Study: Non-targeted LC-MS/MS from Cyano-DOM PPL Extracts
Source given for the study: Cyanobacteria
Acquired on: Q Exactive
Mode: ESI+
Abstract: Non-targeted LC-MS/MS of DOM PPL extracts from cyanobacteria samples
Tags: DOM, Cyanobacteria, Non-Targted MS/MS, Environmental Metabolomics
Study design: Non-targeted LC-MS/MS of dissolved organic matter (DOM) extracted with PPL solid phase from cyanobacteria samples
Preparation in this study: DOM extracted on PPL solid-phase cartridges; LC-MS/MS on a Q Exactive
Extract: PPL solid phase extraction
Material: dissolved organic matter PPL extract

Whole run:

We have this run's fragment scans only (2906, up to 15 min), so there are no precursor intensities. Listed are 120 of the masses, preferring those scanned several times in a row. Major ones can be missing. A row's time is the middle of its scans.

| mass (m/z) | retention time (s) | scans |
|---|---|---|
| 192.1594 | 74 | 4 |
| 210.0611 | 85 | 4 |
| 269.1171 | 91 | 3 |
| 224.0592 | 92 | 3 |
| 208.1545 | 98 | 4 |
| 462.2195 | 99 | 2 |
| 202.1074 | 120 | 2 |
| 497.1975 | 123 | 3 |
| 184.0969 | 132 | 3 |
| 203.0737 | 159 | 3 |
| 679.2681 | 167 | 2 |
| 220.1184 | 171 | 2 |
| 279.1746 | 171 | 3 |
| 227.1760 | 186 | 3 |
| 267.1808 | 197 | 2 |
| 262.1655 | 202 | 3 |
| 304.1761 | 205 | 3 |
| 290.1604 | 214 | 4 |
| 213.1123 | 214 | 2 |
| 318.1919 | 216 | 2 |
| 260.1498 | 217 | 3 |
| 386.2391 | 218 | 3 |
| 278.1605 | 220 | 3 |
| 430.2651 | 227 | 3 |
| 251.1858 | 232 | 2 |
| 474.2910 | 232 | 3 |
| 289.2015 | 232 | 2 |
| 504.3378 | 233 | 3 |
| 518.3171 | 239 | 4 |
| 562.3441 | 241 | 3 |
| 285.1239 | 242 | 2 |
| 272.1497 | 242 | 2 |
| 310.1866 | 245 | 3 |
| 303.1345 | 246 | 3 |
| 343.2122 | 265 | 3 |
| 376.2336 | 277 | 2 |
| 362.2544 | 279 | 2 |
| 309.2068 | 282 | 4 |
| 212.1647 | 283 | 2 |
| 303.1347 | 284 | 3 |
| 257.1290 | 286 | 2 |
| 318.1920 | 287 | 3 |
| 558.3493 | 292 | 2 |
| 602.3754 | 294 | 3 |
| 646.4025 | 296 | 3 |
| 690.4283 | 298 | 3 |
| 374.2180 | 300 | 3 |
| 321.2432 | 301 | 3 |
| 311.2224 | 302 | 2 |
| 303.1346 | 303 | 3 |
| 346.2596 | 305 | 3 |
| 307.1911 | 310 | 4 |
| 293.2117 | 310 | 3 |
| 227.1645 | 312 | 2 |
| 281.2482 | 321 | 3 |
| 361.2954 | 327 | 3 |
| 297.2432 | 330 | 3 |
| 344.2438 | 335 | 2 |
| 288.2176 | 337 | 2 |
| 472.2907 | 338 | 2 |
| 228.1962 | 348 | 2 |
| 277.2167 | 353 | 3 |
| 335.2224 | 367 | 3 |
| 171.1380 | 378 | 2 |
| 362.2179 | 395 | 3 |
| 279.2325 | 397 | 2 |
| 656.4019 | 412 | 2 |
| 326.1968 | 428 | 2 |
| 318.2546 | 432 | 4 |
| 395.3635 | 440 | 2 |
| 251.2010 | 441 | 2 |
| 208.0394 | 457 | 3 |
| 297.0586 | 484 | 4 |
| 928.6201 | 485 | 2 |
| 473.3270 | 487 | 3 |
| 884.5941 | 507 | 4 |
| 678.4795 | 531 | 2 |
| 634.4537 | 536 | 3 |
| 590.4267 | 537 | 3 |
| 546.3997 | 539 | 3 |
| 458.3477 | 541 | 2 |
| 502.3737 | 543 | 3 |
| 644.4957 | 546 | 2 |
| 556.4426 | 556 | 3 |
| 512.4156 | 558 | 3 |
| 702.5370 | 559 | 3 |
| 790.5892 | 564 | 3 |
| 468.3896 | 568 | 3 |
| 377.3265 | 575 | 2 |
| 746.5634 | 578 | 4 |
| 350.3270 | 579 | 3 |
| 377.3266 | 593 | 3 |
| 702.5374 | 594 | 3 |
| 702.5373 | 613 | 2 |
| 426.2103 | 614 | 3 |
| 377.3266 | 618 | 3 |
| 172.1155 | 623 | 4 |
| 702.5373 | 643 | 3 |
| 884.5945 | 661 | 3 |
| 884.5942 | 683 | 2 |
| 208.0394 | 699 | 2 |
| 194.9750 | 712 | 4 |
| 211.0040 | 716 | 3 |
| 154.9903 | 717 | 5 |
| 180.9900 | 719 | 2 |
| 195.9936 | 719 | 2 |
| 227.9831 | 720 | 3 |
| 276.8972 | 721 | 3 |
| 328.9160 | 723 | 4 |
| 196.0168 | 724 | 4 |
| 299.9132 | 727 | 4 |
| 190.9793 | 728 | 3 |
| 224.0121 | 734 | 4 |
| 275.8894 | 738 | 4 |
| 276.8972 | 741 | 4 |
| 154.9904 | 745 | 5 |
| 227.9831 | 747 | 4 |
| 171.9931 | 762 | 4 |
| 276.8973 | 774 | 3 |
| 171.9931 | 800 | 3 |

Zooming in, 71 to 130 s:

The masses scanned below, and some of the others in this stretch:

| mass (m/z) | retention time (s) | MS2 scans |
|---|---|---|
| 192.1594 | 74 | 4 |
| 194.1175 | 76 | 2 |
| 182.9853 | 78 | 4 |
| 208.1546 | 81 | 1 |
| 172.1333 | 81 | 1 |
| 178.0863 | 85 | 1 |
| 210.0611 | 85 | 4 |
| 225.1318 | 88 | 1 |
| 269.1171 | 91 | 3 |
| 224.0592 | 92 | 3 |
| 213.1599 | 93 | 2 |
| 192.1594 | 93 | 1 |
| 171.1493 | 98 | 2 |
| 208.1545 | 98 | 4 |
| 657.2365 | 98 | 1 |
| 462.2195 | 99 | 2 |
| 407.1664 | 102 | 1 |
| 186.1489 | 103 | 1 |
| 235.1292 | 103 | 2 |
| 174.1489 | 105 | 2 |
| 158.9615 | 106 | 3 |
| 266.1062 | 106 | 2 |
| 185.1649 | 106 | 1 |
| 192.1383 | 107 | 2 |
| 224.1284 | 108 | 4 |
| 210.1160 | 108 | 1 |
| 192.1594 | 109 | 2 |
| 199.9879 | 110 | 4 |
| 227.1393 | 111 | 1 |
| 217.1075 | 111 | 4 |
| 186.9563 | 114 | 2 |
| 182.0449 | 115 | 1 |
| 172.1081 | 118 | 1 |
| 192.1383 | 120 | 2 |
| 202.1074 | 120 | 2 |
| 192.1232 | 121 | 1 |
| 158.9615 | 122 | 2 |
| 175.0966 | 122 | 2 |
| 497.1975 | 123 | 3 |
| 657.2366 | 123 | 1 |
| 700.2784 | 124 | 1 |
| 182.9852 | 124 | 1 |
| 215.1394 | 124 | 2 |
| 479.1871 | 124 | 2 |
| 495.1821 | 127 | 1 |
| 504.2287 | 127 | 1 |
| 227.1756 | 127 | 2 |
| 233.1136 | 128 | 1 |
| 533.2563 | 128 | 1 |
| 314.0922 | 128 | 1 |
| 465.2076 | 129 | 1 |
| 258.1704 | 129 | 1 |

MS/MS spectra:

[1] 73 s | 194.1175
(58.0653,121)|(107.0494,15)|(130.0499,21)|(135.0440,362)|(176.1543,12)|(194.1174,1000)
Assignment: Neutral losses: C3H9N to 135.0440. [M]+ of C11H16NO2; a weak lead is (4-carboxyphenyl)methyl-trimethylazanium, C[N+](C)(C)Cc1ccc(C(=O)O)cc1 or something close to it. Estimated probability 0.52.
Candidates for C11H16NO2 [M]+, with the chance of each: 35% (4-carboxyphenyl)methyl-trimethylazanium, C[N+](C)(C)Cc1ccc(C(=O)O)cc1 | 6% (3-carboxyphenyl)methyl-trimethylazanium, C[N+](C)(C)Cc1cccc(C(=O)O)c1 | 59% other

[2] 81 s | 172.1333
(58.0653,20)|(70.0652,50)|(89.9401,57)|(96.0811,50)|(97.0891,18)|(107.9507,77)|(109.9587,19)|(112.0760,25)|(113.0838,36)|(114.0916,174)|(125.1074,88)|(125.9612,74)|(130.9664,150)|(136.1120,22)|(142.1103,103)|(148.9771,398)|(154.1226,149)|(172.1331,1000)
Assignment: Neutral losses: H2O to 154.1226. Peaks explained: 154.1226 C9H16NO+, 114.0916 C6H12NO+, 96.0811 C6H10N+, 70.0652 C4H8N+. Composition C9H18NO2+; not identified further.

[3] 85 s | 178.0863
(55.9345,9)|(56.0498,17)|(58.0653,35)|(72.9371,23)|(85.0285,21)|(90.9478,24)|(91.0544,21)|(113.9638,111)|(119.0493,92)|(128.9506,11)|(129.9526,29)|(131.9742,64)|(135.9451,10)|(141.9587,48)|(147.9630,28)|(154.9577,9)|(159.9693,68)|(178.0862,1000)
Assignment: Ion formula probably C10H12NO2+. This scan alone may not settle the call.

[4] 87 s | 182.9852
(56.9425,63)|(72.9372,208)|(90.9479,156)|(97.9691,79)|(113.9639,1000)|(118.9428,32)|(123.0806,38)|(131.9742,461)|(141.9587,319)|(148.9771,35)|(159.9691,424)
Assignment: Reads as inorganic or metal-containing ion. Estimated probability 0.80.

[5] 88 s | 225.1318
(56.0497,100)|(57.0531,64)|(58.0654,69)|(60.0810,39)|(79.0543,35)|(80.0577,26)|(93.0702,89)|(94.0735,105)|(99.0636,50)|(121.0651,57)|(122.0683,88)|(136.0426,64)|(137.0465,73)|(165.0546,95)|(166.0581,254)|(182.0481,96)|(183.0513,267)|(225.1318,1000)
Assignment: Neutral losses: C3H9N to 166.0581. Composition C12H18NO3+; not identified further. The selected precursor is its M+1 isotope peak.

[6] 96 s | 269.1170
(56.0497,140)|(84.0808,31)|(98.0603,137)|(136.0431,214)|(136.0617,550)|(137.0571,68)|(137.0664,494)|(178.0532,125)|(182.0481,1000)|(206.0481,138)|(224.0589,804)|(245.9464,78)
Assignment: Neutral losses: C2H7N to 224.0589, C3H9NO2 to 178.0532. Likely formula C9H17NO5S ([M+NH4]+, ion C9H21N2O5S+). This scan alone may not settle the call. Estimated probability 0.71.
Candidates for C9H17NO5S [M+NH4]+, with the chance of each: 24% 2-(butanoylamino)-4-methylsulfonylbutanoic acid, CCCC(=O)NC(CCS(C)(=O)=O)C(=O)O | 5% ethyl 2-acetamido-4-methylsulfonylbutanoate, CCOC(=O)C(CCS(C)(=O)=O)NC(C)=O | 71% other

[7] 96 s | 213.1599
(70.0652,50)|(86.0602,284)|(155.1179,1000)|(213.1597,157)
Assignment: Likely formula C11H20N2O2 ([M+H]+, ion C11H21N2O2+). Estimated probability 0.93.
Candidates for C11H20N2O2 [M+H]+, with the chance of each: 15% N-ethyl-N-methyl-2-(2-oxopropyl)pyrrolidine-1-carboxamide, CCN(C)C(=O)N1CCCC1CC(C)=O | 4% N-methyl-3-[2-(2-oxopropyl)pyrrolidin-1-yl]propanamide, CNC(=O)CCN1CCCC1CC(C)=O | 81% other

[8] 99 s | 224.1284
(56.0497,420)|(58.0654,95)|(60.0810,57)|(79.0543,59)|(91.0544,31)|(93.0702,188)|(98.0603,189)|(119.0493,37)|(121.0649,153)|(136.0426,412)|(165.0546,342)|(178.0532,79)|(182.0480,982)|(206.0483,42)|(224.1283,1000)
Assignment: Neutral losses: C3H9N to 165.0546. Composition C12H18NO3+; not identified further. This scan alone may not settle the call.

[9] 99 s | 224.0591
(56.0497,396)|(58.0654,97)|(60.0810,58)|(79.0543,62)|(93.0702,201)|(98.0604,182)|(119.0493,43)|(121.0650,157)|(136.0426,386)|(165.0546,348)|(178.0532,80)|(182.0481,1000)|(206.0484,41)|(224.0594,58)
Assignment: Neutral losses: C2H2O to 182.0481. Assigned product ions: 182.0481 C5H12NO4S+, 136.0426 C4H10NO2S+, 93.0702 C7H9+, 56.0497 C3H6N+. Tentatively N-acetyl-methionine sulfone, CC(=O)NC(CCS(C)(=O)=O)C(=O)O (C7H13NO5S, [M+H]+). Estimated probability 0.61. Likely class: Carboxylic acids and derivatives.
Candidates for C7H13NO5S [M+H]+, with the chance of each: 61% N-acetyl-methionine sulfone, CC(=O)NC(CCS(C)(=O)=O)C(=O)O | 39% other

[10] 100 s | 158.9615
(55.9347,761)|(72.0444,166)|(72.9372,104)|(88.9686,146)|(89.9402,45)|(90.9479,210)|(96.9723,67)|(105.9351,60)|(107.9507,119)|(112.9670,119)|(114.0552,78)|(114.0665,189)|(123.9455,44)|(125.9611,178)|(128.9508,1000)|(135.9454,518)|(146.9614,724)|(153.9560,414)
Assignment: Reads as salt cluster ion. Estimated probability 0.80.

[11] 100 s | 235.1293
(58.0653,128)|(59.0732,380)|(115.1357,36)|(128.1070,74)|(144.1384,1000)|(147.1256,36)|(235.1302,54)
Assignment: Small ions: 128.1070 C7H14NO+, 58.0653 C3H8N+. Candidate ion formulas, none certain: C9H19N2O5+ 0.78.

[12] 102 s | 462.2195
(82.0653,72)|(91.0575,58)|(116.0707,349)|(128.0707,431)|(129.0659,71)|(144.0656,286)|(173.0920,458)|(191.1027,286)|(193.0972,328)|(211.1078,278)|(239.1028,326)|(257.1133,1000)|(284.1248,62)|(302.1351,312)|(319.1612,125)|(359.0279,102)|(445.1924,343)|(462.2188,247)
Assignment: Neutral losses: NH3 to 445.1924. Ion formula probably C18H32N5O9+. Estimated probability 0.56.
Candidates for C18H31N5O9 [M+H]+, with the chance of each: 11% CC(O)C(=O)NC(C)C(=O)NC(CCC(=O)NC(CCCC(N)C(=O)O)C(=O)O)C(N)=O (in silico) | 89% other

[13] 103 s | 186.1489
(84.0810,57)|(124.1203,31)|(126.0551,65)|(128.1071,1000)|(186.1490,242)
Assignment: Likely formula C10H19NO2 ([M+H]+, ion C10H20NO2+). Estimated probability 0.85.

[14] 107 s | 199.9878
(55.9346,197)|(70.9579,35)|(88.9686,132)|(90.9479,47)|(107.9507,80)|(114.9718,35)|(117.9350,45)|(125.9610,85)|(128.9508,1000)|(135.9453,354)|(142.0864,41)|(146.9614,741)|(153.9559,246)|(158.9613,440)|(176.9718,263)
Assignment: Reads as inorganic or metal-containing ion. Estimated probability 0.80.

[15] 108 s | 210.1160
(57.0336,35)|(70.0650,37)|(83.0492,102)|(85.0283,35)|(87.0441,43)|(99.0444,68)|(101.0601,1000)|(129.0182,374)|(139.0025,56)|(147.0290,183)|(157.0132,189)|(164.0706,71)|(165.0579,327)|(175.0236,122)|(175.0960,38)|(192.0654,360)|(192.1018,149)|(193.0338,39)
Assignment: Neutral losses: C2H7N to 165.0579.

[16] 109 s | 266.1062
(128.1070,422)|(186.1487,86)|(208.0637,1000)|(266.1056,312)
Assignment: Peaks explained: 208.0637 C7H14NO4S+, 186.1487 C10H20NO2+, 128.1070 C7H14NO+. Likely formula C10H19NO5S ([M+H]+, ion C10H20NO5S+). Estimated probability 0.96.

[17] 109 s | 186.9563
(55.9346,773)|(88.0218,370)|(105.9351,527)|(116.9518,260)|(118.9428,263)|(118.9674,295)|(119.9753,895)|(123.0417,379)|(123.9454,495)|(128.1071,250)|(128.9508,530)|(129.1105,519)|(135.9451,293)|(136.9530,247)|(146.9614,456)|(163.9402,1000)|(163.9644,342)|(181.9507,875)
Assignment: Reads as inorganic or metal-containing ion. Estimated probability 0.80.

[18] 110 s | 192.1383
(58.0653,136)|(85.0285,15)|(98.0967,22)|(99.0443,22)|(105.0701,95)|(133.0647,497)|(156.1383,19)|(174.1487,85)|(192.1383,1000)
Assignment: Neutral losses: C3H9N to 133.0647. Fragment formulas: 133.0647 C9H9O+, 105.0701 C8H9+, 98.0967 C6H12N+, 58.0653 C3H8N+. Likely formula C12H17NO ([M+H]+, ion C12H18NO+). Estimated probability 0.79.
Candidates, with the chance of each: 18% (4-acetylphenyl)methyl-trimethylazanium, CC(=O)c1ccc(C[N+](C)(C)C)cc1 as [M]+ | 3% 6-MAPDB, CNC(C)Cc1ccc2c(c1)OCC2 as [M+H]+ | 79% other

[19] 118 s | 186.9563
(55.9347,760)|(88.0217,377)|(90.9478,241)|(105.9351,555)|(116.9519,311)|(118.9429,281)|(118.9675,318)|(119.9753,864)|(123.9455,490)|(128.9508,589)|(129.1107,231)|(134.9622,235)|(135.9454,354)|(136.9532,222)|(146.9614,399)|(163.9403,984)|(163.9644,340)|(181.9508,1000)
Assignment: Reads as inorganic or metal-containing ion. Estimated probability 0.80.

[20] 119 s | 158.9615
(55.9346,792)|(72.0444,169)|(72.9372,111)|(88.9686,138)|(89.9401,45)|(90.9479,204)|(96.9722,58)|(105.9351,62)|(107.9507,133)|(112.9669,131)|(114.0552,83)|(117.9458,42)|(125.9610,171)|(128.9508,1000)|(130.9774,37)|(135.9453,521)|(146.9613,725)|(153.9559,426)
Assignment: Reads as salt cluster ion. Estimated probability 0.80.

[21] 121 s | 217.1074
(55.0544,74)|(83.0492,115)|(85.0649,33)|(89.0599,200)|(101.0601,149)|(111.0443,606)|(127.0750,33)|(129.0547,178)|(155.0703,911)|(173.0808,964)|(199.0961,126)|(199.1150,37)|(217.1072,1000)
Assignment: Neutral losses: H2O to 199.0961. [M+H]+ of C10H16O5; a weak lead is Lactone G (AA-DEG), O=C1CCCCC(=O)OCCOCCO1 or something close to it. Estimated probability 0.62.
Candidates for C10H16O5 [M+H]+, with the chance of each: 31% Lactone G (AA-DEG), O=C1CCCCC(=O)OCCOCCO1 | 69% other

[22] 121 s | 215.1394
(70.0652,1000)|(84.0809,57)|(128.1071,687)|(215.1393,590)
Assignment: Likely formula C10H18N2O3 ([M+H]+, ion C10H19N2O3+). Estimated probability 0.91. Likely class: Carboxylic acids and derivatives.
Candidates for C10H18N2O3 [M+H]+, with the chance of each: 10% 3-methyl-2-[[2-(prop-2-enylamino)acetyl]amino]butanoic acid, C=CCNCC(=O)NC(C(=O)O)C(C)C | 3% H-Pro-Val-OH, CC(C)C(NC(=O)C1CCCN1)C(=O)O | 87% other

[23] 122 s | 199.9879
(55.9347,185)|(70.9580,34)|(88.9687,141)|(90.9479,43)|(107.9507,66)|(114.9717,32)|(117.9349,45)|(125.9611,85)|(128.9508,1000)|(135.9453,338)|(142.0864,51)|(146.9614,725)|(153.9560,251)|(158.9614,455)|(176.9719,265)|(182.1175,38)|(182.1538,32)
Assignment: Reads as inorganic or metal-containing ion. Estimated probability 0.80.

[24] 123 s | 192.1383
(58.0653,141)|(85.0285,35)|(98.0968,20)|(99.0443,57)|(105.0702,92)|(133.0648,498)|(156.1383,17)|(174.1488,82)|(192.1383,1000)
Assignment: Neutral losses: C3H9N to 133.0648. Likely formula C12H17NO ([M+H]+, ion C12H18NO+). Estimated probability 0.79.
Candidates, with the chance of each: 18% (4-acetylphenyl)methyl-trimethylazanium, CC(=O)c1ccc(C[N+](C)(C)C)cc1 as [M]+ | 3% 6-MAPDB, CNC(C)Cc1ccc2c(c1)OCC2 as [M+H]+ | 79% other

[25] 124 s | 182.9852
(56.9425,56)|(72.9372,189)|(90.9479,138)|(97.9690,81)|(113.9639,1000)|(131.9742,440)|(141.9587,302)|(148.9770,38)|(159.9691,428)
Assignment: Reads as inorganic or metal-containing ion. Estimated probability 0.80.

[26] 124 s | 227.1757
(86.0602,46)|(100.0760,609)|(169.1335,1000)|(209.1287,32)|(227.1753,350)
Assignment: Likely formula C12H22N2O2 ([M+H]+, ion C12H23N2O2+). Estimated probability 0.88.

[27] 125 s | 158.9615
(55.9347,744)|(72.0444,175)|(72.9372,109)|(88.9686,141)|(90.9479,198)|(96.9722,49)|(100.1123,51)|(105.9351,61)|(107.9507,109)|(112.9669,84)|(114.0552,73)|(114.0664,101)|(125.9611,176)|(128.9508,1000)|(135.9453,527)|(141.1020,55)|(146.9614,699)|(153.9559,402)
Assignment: Reads as salt cluster ion. Estimated probability 0.80.

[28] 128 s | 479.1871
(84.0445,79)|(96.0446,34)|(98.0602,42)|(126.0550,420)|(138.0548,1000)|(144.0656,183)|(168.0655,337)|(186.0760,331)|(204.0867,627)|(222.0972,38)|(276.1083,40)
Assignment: [M+H-H2O]+ of C19H32N2O13; probably (NAG)(NAM)-None, CC(=O)NC1C(OC2C(CO)OC(O)C(NC(C)=O)C2OC(C)C(=O)O)OC(CO)C(O)C1O or a near isomer. Estimated probability 0.82. Likely class: Organooxygen compounds.
Candidates, with the chance of each: 48% (NAG)(NAM)-None, CC(=O)NC1C(OC2C(CO)OC(O)C(NC(C)=O)C2OC(C)C(=O)O)OC(CO)C(O)C1O as [M+H-H2O]+ | 7% (NAG)(anNAM)-None, CC(=O)NC1C(OC2C3COC(O3)C(NC(C)=O)C2OC(C)C(=O)O)OC(CO)C(O)C1O as [M+H]+ | 7% beta-MurNAc-(1->4)-GlcpNAc, CC(=O)NC1C(O)OC(CO)C(OC2OC(CO)C(O)C(OC(C)C(=O)O)C2NC(C)=O)C1O as [M+H-H2O]+ | 3% CC(=O)NC1C(OC(=O)C(C)OC2C(O)C(CO)OC(O)C2NC(C)=O)OC(CO)C(O)C1O as [M+H-H2O]+ | 35% other

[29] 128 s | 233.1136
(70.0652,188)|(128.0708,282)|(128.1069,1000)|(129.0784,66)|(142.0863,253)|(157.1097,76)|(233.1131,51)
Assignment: Ion formula probably C9H17N2O5+. Estimated probability 0.61.
Candidates for C9H16N2O5 [M+H]+, with the chance of each: 10% 4-nitrooxybutyl (2S)-pyrrolidine-2-carboxylate, O=C(OCCCCO[N+](=O)[O-])C1CCCN1 | 90% other

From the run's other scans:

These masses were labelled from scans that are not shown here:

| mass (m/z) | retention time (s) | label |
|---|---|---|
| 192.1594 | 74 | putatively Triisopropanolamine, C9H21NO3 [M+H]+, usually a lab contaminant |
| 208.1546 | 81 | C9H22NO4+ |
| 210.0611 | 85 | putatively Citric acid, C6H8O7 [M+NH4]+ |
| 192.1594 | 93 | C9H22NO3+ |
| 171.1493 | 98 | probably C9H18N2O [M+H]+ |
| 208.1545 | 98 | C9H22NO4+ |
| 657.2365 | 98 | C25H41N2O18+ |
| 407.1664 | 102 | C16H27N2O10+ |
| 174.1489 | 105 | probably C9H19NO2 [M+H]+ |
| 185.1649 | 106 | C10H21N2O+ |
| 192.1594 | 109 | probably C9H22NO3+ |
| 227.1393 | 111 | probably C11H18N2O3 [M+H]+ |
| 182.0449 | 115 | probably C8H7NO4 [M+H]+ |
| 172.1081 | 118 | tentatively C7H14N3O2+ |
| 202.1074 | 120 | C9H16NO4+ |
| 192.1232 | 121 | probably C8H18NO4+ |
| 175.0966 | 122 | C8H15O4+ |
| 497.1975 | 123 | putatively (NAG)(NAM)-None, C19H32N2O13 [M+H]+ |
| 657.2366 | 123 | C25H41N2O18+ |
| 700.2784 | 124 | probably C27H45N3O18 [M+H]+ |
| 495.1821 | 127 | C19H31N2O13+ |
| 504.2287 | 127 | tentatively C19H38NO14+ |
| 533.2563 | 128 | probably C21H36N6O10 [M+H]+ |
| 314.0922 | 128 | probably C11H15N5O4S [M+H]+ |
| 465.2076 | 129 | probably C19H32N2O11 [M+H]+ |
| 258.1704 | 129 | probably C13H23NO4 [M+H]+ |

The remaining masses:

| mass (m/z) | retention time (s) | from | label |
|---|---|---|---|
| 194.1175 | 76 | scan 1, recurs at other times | tentatively (4-carboxyphenyl)methyl-trimethylazanium or an isomer, C11H16NO2 [M]+, usually a lab contaminant (perhaps background, or a peak's tail) |
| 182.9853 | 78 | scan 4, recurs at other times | probably an inorganic or metal-containing ion (perhaps background, or a peak's tail) |
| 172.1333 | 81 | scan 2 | probably C9H18NO2+ |
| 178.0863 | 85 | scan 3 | tentatively C10H12NO2+ |
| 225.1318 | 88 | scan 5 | perhaps an isotope peak of C12H18NO3+ |
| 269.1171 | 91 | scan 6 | probably C9H17NO5S [M+NH4]+ |
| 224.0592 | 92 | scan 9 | tentatively N-acetyl-methionine sulfone, C7H13NO5S [M+H]+ |
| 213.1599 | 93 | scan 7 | probably C11H20N2O2 [M+H]+ |
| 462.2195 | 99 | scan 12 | tentatively C18H32N5O9+ |
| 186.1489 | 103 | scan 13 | probably C10H19NO2 [M+H]+ |
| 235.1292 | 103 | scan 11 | unknown |
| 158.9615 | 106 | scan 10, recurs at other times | probably a salt cluster ion (perhaps background, or a peak's tail) |
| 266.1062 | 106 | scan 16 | probably C10H19NO5S [M+H]+ |
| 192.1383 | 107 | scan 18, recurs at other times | probably C12H17NO [M+H]+ (perhaps background, or a peak's tail) |
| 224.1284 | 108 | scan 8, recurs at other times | probably C12H18NO3+ (perhaps background, or a peak's tail) |
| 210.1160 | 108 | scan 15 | unknown |
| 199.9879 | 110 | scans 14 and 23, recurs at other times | probably an inorganic or metal-containing ion (perhaps background, or a peak's tail) |
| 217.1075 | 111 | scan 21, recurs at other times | tentatively Lactone G (AA-DEG) or an isomer, C10H16O5 [M+H]+, usually a lab contaminant (perhaps background, or a peak's tail) |
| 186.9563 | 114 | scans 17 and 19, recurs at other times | probably an inorganic or metal-containing ion (perhaps background, or a peak's tail) |
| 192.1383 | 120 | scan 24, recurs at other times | probably C12H17NO [M+H]+ (perhaps background, or a peak's tail) |
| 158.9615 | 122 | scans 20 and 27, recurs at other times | probably a salt cluster ion (perhaps background, or a peak's tail) |
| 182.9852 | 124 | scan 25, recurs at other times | probably an inorganic or metal-containing ion (perhaps background, or a peak's tail) |
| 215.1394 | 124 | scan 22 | probably C10H18N2O3 [M+H]+ |
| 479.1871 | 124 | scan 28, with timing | probably [M+H-H2O]+ of the molecule that gives 497.1975 (putatively (NAG)(NAM)-None) |
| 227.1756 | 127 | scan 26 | probably C12H22N2O2 [M+H]+ |
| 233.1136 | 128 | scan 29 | tentatively C9H17N2O5+ |

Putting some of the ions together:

- At 123 s, 2 masses probably come from one molecule, putatively (NAG)(NAM)-None (C19H32N2O13): 497.1975 [M+H]+ and 479.1871 [M+H-H2O]+.